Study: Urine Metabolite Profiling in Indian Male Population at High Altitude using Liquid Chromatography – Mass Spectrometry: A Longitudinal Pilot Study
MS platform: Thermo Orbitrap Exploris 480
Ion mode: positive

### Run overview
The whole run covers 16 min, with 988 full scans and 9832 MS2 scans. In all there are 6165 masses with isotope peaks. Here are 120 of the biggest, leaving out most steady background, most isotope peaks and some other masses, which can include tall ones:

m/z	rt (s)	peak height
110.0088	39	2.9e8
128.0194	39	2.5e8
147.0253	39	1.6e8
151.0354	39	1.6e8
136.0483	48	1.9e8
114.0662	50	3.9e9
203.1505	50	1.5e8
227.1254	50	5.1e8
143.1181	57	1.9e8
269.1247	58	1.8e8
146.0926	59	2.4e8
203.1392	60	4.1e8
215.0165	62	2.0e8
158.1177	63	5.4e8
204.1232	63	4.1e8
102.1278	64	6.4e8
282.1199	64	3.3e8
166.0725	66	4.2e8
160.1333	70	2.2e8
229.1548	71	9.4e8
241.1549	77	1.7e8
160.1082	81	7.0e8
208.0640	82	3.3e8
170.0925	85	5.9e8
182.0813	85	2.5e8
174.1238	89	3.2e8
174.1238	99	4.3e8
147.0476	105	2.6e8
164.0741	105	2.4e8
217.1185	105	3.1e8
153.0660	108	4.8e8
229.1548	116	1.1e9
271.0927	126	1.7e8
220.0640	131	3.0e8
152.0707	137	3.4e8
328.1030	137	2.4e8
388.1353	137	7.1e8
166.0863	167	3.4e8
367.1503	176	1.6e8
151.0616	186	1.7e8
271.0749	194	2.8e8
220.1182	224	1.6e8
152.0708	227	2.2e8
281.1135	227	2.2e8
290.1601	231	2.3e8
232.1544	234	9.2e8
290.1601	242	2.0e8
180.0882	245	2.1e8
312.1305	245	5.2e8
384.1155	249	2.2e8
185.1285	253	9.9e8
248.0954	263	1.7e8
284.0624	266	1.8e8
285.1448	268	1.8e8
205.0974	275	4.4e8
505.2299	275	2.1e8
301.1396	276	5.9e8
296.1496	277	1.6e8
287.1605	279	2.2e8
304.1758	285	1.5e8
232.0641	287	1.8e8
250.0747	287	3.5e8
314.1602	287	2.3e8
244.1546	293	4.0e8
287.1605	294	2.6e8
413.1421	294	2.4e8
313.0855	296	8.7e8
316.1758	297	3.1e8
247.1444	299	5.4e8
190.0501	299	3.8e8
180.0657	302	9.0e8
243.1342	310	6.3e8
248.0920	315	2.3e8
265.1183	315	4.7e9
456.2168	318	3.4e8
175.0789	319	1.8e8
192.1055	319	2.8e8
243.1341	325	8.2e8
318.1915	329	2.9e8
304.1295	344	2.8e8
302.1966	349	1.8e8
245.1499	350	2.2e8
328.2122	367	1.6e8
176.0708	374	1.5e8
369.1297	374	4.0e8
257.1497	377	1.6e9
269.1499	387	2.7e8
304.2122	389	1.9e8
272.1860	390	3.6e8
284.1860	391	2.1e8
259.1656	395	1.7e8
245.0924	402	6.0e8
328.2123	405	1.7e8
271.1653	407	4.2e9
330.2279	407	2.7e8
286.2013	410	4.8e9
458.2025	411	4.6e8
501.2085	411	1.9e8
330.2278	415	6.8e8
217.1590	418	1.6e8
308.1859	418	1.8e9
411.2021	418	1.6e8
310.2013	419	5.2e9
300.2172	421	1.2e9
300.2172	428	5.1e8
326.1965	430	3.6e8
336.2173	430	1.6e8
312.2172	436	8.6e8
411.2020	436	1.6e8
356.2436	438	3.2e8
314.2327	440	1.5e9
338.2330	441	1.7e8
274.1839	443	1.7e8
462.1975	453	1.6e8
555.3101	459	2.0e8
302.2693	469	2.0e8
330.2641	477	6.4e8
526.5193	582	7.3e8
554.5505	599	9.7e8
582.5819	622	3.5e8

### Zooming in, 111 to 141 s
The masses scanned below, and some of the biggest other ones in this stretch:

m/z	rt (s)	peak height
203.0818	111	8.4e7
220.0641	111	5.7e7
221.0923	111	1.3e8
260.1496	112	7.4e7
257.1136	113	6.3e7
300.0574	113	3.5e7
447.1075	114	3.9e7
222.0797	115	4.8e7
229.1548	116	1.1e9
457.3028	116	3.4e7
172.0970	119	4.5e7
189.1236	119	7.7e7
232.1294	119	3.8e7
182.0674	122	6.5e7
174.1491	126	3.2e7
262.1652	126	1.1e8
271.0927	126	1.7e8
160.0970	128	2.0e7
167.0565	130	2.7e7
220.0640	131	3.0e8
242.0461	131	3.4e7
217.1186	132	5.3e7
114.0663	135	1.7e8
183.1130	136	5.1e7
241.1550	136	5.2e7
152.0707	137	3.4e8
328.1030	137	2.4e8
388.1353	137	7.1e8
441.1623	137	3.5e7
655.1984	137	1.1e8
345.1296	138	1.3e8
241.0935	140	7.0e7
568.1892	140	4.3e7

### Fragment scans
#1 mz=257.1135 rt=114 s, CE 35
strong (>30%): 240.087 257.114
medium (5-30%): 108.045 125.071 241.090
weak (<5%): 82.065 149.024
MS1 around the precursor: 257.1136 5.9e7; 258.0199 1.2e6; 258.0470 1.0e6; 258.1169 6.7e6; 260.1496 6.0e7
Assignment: Tentatively 1-(beta-Ribofuranosyl)-1,4-dihydronicotinamide, NC(=O)C1=CN(C2OC(CO)C(O)C2O)C=CC1 (C11H16N2O5, [M+H]+). Estimated probability 0.58.
Peak formulas, by exact mass:
- 82.065 C5H8N+
- 108.045 C6H6NO+
- 125.071 C6H9N2O+
- 149.024 C8H5O3+
- 240.087 C11H14NO5+ (NH3 lost)
- 257.114 precursor
Structure candidates for C11H16N2O5 [M+H]+, most likely first:
- 1-(beta-Ribofuranosyl)-1,4-dihydronicotinamide, NC(=O)C1=CN(C2OC(CO)C(O)C2O)C=CC1 0.58
- NC(=O)C1=CN(C2(O)COC(CO)C2O)C=CC1 0.03
- not listed 0.39

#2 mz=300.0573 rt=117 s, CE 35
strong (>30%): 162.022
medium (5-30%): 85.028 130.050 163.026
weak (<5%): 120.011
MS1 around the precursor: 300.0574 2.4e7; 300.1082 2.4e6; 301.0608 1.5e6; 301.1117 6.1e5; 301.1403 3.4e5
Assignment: C9H18NO6S2+; most likely C9H17NO6S2 as [M+H]+. No structure assigned. Estimated probability 0.81. Class: Carboxylic acids and derivatives. This scan alone may not settle the call.
Peak formulas, by exact mass:
- 85.028 C4H5O2+
- 120.011 C3H6NO2S+
- 130.050 C5H8NO3+
- 162.022 C5H8NO3S+

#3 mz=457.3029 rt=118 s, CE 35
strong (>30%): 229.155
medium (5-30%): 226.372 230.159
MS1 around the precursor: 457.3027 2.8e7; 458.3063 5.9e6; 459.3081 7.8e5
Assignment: Ion formula probably C22H41N4O6+. Estimated probability 0.65.
Peak formulas, by exact mass:
- 229.155 C11H21N2O3+

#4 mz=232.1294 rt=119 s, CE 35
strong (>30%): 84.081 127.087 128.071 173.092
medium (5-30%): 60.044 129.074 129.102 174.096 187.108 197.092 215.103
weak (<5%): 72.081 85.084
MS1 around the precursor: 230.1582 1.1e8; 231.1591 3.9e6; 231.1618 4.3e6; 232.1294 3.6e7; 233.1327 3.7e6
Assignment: Tentatively N-acetylhomocitrulline, CC(=O)NC(CCCCNC(N)=O)C(=O)O (C9H17N3O4, [M+H]+). Estimated probability 0.58. Class: Carboxylic acids and derivatives.
Peak formulas, by exact mass:
- 60.044 C2H6NO+
- 72.081 C4H10N+
- 84.081 C5H10N+
- 127.087 C6H11N2O+
- 128.071 C6H10NO2+
- 129.102 C6H13N2O+
- 173.092 C7H13N2O3+ (C2H5NO lost)
- 187.108 C8H15N2O3+ (CH3NO lost)
- 197.092 C9H13N2O3+ (H2O + NH3 lost)
- 215.103 C9H15N2O4+ (NH3 lost)
Structure candidates for C9H17N3O4 [M+H]+, most likely first:
- N-acetylhomocitrulline, CC(=O)NC(CCCCNC(N)=O)C(=O)O 0.58
- 6-acetamido-2-(carbamoylamino)hexanoic acid, CC(=O)NCCCCC(NC(N)=O)C(=O)O 0.04
- not listed 0.38

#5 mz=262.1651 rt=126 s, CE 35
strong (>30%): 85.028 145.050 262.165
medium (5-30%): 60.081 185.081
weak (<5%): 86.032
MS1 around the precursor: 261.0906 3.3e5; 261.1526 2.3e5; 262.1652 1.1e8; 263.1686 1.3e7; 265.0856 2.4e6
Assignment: CAR 5:0;O, C12H23NO5, [M+H]+; acylcarnitine by its class-specific fragments.
Peak formulas, by exact mass:
- 60.081 C3H10N+
- 85.028 C4H5O2+
- 145.050 C6H9O4+
- 185.081 C9H13O4+
- 262.165 precursor

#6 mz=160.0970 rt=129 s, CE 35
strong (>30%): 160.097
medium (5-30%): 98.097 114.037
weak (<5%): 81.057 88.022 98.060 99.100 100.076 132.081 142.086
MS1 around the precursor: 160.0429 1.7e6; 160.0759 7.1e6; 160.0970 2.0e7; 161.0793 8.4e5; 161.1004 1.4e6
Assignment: C7H14NO3+; most likely C7H13NO3 as [M+H]+. No structure assigned. Estimated probability 0.72.
Peak formulas, by exact mass:
- 98.060 C5H8NO+ (C2H6O2 lost)
- 98.097 C6H12N+ (CH2O3 lost)
- 100.076 C5H10NO+ (C2H4O2 lost)
- 142.086 C7H12NO2+ (H2O lost)
- 160.097 precursor

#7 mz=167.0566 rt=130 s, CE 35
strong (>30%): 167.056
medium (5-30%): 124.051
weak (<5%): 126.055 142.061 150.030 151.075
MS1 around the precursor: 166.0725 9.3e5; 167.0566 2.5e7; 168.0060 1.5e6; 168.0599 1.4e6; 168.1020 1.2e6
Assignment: C6H7N4O2+; most likely C6H6N4O2 as [M+H]+. No structure assigned. Estimated probability 0.99. Class: Imidazopyrimidines.
Peak formulas, by exact mass:
- 124.051 C5H6N3O+ (HNCO lost)
- 150.030 C6H4N3O2+ (NH3 lost)
- 167.056 precursor
Structure candidates for C6H6N4O2 [M+H]+, most likely first:
- 8-Methylxanthine, Cc1nc2[nH]c(=O)[nH]c(=O)c2[nH]1 0.07
- 7-methylxanthine, Cn1cnc2nc(O)nc(O)c21 0.06
- 9-Methylxanthine, Cn1cnc2c(=O)[nH]c(=O)[nH]c21 0.05
- not listed 0.82

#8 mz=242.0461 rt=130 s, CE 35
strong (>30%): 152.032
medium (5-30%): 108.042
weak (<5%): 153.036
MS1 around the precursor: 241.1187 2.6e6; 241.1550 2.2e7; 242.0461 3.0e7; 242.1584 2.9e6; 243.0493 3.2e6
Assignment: C8H13NNaO4S+; most likely C8H13NO4S as [M+Na]+. No structure assigned. Estimated probability 0.92. Class: Carboxylic acids and derivatives.
Peak formulas, by exact mass:
- 108.042 C4H7NNaO+
- 152.032 C5H7NNaO3+ (C3H6OS lost)

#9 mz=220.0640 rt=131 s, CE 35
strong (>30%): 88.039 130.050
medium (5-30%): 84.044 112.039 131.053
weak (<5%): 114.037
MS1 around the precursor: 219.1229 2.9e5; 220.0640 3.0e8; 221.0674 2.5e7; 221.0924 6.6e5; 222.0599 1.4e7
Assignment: Elutes with scan 8, and together they fit one molecule, C8H13NO4S, as [M+Na]+ there and [M+H]+ here. That would make the ion C8H14NO4S+.
Peak formulas, by exact mass:
- 84.044 C4H6NO+
- 88.039 C3H6NO2+
- 112.039 C5H6NO2+
- 114.037 C5H8NS+
- 130.050 C5H8NO3+ (C3H6OS lost)
Structure candidates for C8H13NO4S [M+H]+, most likely first:
- N-acetylalliin, C=CCS(=O)CC(NC(C)=O)C(=O)O 0.13
- not listed 0.87

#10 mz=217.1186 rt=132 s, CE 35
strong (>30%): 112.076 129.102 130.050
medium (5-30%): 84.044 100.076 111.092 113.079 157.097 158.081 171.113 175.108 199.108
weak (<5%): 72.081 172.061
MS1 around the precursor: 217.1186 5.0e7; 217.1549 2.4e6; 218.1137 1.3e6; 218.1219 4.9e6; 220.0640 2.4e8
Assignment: C9H17N2O4+; most likely C9H16N2O4 as [M+H]+. No structure assigned. Estimated probability 1.00. Class: Carboxylic acids and derivatives.
Peak formulas, by exact mass:
- 72.081 C4H10N+
- 84.044 C4H6NO+
- 100.076 C5H10NO+
- 111.092 C6H11N2+
- 112.076 C6H10NO+
- 129.102 C6H13N2O+ (C3H4O3 lost)
- 130.050 C5H8NO3+ (C4H9NO lost)
- 157.097 C7H13N2O2+ (C2H4O2 lost)
- 158.081 C7H12NO3+ (C2H5NO lost)
- 171.113 C8H15N2O2+ (CH2O2 lost)
- 172.061 C7H10NO4+ (C2H7N lost)
- 175.108 C7H15N2O3+ (C2H2O lost)
- 199.108 C9H15N2O3+ (H2O lost)
Structure candidates for C9H16N2O4 [M+H]+, most likely first:
- N-acetyltheanine, CCNC(=O)CCC(NC(C)=O)C(=O)O 0.47
- not listed 0.53

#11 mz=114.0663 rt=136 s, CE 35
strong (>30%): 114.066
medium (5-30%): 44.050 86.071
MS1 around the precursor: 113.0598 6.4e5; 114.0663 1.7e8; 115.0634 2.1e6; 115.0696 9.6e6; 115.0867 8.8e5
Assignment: [M+H]+ of C4H7N3O, probably Creatinine, CN1CC(=O)NC1=N. Estimated probability 0.85.
Peak formulas, by exact mass:
- 44.050 C2H6N+ (C2H2N2O lost)
- 86.071 C3H8N3+ (CO lost)
- 114.066 precursor
Structure candidates for C4H7N3O [M+H]+, most likely first:
- Creatinine, CN1CC(=O)NC1=N 0.85
- not listed 0.15

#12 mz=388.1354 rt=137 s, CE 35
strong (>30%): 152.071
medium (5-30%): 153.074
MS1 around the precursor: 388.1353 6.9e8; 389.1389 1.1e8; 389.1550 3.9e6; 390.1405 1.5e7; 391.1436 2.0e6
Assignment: Ion C15H22N3O9+; neutral C15H21N3O9, RDBE 7; structure open.
Peak formulas, by exact mass:
- 152.071 C8H10NO2+

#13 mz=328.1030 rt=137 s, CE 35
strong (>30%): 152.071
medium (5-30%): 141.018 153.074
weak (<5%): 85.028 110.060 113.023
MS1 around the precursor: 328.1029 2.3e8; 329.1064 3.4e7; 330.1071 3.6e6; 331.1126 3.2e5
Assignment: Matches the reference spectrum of Acetaminophen glucuronide. Formula C14H17NO8, ion [M+H]+, structure CC(O)=Nc1ccc(OC2OC(C(=O)O)C(O)C(O)C2O)cc1. Isomers are not excluded. (Organooxygen compounds).
Peak formulas, by exact mass:
- 85.028 C4H5O2+
- 110.060 C6H8NO+
- 113.023 C5H5O3+
- 141.018 C6H5O4+
- 152.071 C8H10NO2+

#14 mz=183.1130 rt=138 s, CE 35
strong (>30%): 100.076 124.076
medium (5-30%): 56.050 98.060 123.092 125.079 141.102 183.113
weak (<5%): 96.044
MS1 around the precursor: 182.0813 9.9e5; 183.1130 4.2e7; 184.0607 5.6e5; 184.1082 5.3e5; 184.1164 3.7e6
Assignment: Composition C9H15N2O2+; not identified further. Estimated probability 0.97.
Peak formulas, by exact mass:
- 56.050 C3H6N+
- 96.044 C5H6NO+ (C4H9NO lost)
- 98.060 C5H8NO+ (C4H7NO lost)
- 100.076 C5H10NO+ (C4H5NO lost)
- 123.092 C7H11N2+ (C2H4O2 lost)
- 124.076 C7H10NO+ (C2H5NO lost)
- 141.102 C7H13N2O+ (C2H2O lost)
- 183.113 precursor
Structure candidates for C9H14N2O2 [M+H]+, most likely first:
- CC(=O)NCCCN1CC=CC1=O (in silico) 0.09
- CC#CC(=O)NCCCNC(C)=O (in silico) 0.04
- not listed 0.87

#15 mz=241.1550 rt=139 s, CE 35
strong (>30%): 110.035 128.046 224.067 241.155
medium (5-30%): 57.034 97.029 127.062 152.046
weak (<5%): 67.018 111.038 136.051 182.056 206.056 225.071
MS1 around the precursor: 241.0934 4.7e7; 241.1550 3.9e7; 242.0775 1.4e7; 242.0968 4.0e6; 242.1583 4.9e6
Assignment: Composition C12H21N2O3+; not identified further. This scan alone may not settle the call. The spectrum may be mixed.

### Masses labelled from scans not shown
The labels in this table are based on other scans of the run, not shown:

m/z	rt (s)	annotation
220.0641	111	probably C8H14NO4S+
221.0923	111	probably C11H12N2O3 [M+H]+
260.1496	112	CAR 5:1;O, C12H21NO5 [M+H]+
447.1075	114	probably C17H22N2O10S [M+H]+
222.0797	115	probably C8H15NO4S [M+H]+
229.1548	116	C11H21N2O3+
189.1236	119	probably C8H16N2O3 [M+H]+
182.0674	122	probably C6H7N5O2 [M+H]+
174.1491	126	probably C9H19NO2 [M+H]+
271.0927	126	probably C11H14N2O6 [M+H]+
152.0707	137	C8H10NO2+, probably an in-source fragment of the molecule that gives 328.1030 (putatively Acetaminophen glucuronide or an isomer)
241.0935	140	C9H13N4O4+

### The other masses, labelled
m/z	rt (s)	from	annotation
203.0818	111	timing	probably [M+H-H2O]+ of the molecule that gives 221.0923 (C11H12N2O3)
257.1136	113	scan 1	tentatively 1-(beta-Ribofuranosyl)-1,4-dihydronicotinamide, C11H16N2O5 [M+H]+
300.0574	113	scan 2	probably C9H17NO6S2 [M+H]+
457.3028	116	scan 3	tentatively C22H41N4O6+
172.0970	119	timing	probably [M+H-NH3]+ of the molecule that gives 189.1236 (C8H16N2O3)
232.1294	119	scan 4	tentatively N-acetylhomocitrulline, C9H17N3O4 [M+H]+
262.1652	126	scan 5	CAR 5:0;O, C12H23NO5 [M+H]+
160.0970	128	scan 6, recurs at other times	probably C7H13NO3 [M+H]+ (perhaps background, or a peak's tail)
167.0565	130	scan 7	probably C6H6N4O2 [M+H]+
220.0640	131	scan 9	probably C8H13NO4S [M+H]+
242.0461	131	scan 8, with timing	probably [M+Na]+ of the molecule that gives 220.0640 (C8H13NO4S)
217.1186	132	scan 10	probably C9H16N2O4 [M+H]+
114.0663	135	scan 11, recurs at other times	likely Creatinine, C4H7N3O [M+H]+ (perhaps background, or a peak's tail)
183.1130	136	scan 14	C9H15N2O2+
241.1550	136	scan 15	probably C12H21N2O3+ (the spectrum may be mixed)
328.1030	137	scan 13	putatively Acetaminophen glucuronide or an isomer, C14H17NO8 [M+H]+
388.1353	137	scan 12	C15H22N3O9+
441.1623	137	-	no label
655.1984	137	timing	probably [2M+H]+ of the molecule that gives 328.1030 (putatively Acetaminophen glucuronide or an isomer)
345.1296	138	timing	probably [M+NH4]+ of the molecule that gives 328.1030 (putatively Acetaminophen glucuronide or an isomer)
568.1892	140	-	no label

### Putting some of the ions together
- At 111 s, 2 masses probably come from one molecule, C11H12N2O3: 221.0923 [M+H]+ and 203.0818 [M+H-H2O]+.
- At 119 s, 2 masses probably come from one molecule, C8H16N2O3: 189.1236 [M+H]+ and 172.0970 [M+H-NH3]+.
- At 131 s, 2 masses probably come from one molecule, C8H13NO4S: 220.0640 [M+H]+ and 242.0461 [M+Na]+.
- At 137 s, 4 masses probably come from one molecule, putatively Acetaminophen glucuronide or an isomer (C14H17NO8): 328.1030 [M+H]+, 345.1296 [M+NH4]+, 655.1984 [2M+H]+ and 152.0707 fragment.